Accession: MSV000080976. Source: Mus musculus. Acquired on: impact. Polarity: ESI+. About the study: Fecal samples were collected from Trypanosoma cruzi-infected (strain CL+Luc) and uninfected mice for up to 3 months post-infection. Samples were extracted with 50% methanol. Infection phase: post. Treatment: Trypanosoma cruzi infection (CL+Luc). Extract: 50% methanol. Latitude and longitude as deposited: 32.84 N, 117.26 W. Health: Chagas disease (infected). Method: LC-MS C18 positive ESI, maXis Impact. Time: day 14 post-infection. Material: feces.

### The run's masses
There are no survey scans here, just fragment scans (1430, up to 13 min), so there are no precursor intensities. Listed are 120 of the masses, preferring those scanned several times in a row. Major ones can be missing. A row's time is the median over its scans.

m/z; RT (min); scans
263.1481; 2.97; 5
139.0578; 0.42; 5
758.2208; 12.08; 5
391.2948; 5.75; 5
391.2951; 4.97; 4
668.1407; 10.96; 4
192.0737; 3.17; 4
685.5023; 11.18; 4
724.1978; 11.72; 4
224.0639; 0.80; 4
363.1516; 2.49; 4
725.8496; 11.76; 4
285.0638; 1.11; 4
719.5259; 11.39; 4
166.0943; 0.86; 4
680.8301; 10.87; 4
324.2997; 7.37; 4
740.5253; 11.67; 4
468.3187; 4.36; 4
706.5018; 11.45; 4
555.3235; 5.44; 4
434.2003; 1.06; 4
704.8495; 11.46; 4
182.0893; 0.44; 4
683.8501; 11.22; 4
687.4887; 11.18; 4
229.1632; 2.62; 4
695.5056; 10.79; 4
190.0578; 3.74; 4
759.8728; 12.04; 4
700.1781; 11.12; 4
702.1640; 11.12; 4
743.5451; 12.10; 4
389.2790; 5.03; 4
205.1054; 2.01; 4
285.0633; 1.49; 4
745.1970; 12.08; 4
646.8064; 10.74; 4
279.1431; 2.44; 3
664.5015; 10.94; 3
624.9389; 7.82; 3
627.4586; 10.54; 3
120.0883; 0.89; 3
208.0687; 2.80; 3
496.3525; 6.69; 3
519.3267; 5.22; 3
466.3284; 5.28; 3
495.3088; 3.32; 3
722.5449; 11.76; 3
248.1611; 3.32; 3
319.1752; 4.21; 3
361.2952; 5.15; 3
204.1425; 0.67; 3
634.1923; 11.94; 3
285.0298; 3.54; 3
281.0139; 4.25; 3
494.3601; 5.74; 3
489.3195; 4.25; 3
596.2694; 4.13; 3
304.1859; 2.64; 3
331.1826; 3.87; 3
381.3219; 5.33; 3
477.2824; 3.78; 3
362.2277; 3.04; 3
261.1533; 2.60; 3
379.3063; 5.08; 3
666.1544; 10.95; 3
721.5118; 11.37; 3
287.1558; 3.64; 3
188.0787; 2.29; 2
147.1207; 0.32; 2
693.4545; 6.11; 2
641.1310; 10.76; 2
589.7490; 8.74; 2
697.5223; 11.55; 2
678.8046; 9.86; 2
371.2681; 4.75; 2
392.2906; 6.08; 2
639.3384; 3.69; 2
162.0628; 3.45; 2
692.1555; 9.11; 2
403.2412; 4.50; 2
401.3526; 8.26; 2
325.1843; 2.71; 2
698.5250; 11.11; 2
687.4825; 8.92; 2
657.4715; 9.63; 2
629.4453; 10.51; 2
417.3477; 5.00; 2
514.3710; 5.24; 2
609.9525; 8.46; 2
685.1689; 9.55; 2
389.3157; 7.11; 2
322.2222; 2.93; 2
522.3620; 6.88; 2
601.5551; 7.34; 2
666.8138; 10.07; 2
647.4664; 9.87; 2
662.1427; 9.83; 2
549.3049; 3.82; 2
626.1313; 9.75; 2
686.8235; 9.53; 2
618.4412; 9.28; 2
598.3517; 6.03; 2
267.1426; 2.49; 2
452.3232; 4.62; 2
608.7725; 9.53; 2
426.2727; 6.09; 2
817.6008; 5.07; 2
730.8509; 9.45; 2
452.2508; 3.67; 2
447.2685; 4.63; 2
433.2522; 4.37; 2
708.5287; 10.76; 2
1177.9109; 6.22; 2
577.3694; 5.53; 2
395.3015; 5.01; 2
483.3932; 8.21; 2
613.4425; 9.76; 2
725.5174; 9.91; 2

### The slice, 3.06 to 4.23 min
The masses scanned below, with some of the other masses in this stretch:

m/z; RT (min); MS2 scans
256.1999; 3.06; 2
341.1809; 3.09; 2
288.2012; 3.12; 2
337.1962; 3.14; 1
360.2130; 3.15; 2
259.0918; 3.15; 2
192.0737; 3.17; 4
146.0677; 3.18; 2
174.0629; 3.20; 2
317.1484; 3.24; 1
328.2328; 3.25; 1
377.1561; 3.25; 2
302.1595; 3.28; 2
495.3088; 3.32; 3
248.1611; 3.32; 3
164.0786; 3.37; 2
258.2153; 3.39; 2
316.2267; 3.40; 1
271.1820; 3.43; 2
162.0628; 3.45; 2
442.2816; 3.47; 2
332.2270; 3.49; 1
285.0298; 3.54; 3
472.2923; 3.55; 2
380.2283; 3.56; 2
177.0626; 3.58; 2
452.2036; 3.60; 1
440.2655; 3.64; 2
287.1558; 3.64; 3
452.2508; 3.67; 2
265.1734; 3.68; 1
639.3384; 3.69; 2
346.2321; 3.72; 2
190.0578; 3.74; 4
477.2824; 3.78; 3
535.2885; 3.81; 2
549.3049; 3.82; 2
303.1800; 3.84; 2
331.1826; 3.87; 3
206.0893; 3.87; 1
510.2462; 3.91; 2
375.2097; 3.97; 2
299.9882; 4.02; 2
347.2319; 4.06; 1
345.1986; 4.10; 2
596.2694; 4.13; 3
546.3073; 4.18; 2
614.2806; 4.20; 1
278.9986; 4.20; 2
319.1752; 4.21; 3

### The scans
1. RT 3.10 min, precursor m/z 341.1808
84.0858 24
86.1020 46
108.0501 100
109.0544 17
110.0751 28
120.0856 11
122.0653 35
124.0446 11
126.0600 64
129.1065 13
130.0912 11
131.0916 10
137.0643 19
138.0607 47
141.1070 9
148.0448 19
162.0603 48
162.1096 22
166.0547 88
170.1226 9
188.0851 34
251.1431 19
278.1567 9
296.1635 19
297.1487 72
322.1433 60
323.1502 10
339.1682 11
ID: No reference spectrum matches. No confident formula.

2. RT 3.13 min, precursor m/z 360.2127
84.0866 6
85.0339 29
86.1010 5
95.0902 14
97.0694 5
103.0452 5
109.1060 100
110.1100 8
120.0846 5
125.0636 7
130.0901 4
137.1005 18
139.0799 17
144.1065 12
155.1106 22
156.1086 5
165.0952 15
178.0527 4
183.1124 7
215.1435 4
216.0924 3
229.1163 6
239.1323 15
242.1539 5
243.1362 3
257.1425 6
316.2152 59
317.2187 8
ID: Ion formula probably C16H30N3O6+. This scan alone may not settle the call. Much of the strong signal is not assigned to this ion.

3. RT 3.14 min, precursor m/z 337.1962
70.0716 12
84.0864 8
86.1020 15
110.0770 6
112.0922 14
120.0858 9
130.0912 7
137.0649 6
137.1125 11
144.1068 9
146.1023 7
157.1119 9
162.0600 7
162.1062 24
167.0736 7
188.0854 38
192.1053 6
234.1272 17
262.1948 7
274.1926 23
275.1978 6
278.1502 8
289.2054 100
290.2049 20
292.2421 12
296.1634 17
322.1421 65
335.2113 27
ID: Reads as calcium adduct ion (CaC14H35NO3S+). (p = 0.59)

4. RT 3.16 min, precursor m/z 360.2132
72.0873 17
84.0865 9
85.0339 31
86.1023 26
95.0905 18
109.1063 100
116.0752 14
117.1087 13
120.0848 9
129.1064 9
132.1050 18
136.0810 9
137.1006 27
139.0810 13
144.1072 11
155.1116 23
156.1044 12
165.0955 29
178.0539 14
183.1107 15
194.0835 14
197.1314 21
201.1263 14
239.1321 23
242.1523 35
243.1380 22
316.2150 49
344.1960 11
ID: Ion formula C16H30N3O6+; adduct and structure open. This scan alone may not settle the call. Much of the strong signal is not assigned to this ion.

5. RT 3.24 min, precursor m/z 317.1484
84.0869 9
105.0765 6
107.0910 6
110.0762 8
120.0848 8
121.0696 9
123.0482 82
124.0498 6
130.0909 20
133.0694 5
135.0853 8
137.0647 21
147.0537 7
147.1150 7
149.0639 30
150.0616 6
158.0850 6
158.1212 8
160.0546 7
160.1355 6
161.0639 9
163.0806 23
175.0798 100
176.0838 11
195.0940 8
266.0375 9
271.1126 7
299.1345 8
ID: Ion formula probably C15H22N2NaO4+. Another ion of the same compound would help confirm this. Much of the strong signal is not assigned to this ion.

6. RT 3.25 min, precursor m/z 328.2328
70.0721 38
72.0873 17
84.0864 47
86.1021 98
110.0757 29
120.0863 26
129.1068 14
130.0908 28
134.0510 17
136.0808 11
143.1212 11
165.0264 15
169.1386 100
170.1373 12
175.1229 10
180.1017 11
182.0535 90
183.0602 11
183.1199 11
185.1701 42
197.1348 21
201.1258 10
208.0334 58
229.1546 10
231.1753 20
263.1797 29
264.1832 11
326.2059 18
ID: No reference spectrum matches. No confident formula.

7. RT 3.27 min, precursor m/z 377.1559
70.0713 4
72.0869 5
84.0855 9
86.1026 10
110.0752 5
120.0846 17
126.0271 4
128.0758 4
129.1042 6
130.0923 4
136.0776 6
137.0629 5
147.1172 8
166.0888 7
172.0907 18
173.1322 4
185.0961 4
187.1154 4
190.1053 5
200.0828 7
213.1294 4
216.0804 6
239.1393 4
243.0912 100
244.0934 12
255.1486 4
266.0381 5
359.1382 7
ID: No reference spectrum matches. No confident formula. Fragments with one fitting formula: 136.0776 C8H10NO+, 129.1042 C6H13N2O+.

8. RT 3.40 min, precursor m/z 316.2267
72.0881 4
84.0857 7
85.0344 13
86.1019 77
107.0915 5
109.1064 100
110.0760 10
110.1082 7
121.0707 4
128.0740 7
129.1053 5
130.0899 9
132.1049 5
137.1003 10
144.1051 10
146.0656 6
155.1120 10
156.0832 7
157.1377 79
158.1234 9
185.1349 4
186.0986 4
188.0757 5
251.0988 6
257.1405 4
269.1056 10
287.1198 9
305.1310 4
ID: Ion formula probably C15H30N3O4+. This scan alone may not settle the call. Much of the strong signal is not assigned to this ion.

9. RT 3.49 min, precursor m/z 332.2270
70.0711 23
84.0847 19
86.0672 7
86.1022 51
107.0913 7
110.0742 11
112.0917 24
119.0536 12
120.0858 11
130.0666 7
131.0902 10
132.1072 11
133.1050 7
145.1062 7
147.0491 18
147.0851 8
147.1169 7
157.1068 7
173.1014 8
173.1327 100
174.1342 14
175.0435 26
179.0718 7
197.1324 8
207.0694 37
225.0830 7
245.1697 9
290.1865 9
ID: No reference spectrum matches. No confident formula. Fragments with one fitting formula: 130.0666 C9H8N+.

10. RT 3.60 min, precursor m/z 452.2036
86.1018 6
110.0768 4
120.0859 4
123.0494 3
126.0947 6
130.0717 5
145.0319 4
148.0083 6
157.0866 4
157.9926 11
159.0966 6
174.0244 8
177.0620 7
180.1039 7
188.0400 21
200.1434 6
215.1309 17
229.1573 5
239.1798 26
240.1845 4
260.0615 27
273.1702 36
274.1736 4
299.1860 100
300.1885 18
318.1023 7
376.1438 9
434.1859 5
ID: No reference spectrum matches. Formula candidates: C25H30N3O3S+, score 0.17.

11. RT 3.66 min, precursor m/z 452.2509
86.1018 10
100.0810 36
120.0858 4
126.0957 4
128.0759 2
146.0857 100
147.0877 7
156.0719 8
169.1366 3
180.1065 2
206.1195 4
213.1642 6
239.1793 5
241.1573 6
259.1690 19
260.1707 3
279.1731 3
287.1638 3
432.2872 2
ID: Ion formula probably C20H38NO10+. The call may need more than this one scan. Much of the strong signal is not assigned to this ion.

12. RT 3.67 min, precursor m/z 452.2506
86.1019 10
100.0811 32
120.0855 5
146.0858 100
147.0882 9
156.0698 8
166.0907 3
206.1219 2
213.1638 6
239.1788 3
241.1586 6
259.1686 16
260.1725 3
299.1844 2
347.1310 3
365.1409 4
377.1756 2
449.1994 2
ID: Ion formula probably C20H38NO10+. The call may need more than this one scan. Much of the strong signal is not assigned to this ion.

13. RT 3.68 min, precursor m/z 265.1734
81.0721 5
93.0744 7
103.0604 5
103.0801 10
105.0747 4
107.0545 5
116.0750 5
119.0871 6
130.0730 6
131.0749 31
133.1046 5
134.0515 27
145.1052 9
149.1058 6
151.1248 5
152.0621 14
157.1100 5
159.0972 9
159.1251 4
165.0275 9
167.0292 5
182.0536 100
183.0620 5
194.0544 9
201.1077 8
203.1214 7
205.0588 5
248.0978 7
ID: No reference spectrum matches. No confident formula. Fragments with one fitting formula: 151.1248 C9H15N2+, 119.0871 C9H11+.

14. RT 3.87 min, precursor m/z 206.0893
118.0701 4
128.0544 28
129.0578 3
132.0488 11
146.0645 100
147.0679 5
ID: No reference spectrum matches. Formula candidates: C8H11F3N3+, score 1.00. If right, neutral C8H10F3N3, [M+H]+.

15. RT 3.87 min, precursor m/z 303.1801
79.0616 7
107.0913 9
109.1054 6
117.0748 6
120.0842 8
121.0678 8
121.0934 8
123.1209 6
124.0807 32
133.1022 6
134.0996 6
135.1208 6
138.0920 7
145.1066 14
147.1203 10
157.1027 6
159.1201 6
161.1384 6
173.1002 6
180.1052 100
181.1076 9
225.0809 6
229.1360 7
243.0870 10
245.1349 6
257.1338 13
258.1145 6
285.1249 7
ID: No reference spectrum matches. No confident formula. Fragments with one fitting formula: 157.1027 C12H13+, 133.1022 C10H13+.

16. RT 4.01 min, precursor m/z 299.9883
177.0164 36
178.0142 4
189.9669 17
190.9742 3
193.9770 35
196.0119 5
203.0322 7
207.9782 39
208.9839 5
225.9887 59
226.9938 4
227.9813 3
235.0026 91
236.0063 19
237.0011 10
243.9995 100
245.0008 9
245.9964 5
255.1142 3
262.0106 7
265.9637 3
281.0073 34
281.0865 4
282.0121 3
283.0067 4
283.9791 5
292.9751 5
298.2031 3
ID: Reads as metal adduct ion. (p = 0.70)

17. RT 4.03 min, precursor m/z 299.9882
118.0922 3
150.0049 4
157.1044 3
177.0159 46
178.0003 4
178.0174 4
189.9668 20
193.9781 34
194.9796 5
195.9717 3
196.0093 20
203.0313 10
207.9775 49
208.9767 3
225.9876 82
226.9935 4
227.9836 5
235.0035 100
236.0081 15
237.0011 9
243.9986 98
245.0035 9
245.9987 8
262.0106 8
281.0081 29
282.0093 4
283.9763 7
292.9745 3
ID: Reads as metal adduct ion. (p = 0.70)

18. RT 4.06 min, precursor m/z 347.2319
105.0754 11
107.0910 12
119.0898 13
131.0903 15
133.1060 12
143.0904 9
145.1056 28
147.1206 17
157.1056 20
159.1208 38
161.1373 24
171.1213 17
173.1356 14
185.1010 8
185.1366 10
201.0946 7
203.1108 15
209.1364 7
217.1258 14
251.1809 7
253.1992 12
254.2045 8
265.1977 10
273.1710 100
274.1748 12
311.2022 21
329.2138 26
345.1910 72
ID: Ion formula probably C20H31N2O3+. The call may need more than this one scan. Much of the strong signal is not assigned to this ion.

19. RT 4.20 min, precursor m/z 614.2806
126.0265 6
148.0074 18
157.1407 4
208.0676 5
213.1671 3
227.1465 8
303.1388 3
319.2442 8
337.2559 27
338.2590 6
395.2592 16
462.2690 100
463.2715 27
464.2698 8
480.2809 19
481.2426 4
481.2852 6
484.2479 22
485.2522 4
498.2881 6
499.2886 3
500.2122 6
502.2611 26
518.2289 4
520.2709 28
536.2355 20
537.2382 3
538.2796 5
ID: Ion formula probably C33H41N3NaO7+. Another ion of the same compound would help confirm this. (p = 0.61).
Annotated peaks: 227.1465: C16H19O+ | 337.2559: C24H33O+ | 462.2690: C29H36NO4+ | 481.2426: C32H33O4+ | 500.2122: C30H30NO6+ | 536.2355: C27H35N3NaO7+ (loss of C6H6)

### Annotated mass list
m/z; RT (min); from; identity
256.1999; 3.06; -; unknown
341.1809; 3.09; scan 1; unknown
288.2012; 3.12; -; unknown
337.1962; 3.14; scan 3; probably a calcium adduct ion
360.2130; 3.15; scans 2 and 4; tentatively C16H30N3O6+ (the spectrum may be mixed)
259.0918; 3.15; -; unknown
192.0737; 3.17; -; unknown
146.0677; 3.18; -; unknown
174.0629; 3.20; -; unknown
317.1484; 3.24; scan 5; tentatively C15H22N2NaO4+ (the spectrum may be mixed)
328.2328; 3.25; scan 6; unknown
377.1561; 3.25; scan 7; unknown
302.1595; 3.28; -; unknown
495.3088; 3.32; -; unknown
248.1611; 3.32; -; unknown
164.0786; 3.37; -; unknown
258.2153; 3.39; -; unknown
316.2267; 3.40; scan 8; tentatively C15H30N3O4+ (the spectrum may be mixed)
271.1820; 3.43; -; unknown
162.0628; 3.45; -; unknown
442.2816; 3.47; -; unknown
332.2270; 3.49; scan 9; unknown
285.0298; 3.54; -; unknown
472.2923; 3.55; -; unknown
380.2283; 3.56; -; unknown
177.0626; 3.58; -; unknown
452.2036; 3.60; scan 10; unknown
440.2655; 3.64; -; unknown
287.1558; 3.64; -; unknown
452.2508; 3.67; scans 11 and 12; tentatively C20H38NO10+ (the spectrum may be mixed)
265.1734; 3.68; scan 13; unknown
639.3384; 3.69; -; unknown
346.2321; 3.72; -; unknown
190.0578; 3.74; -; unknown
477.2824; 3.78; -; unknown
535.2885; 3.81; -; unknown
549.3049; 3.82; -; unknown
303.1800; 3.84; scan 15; unknown
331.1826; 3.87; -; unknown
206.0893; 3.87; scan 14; unknown
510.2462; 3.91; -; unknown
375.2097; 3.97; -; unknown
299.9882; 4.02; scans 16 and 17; probably a metal adduct ion
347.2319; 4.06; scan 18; tentatively C20H31N2O3+ (the spectrum may be mixed)
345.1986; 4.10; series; probably an ethoxylated polymer, one of a series with steps of C2H4O
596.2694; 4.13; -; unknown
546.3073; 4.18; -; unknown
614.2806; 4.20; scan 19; tentatively C33H41N3NaO7+
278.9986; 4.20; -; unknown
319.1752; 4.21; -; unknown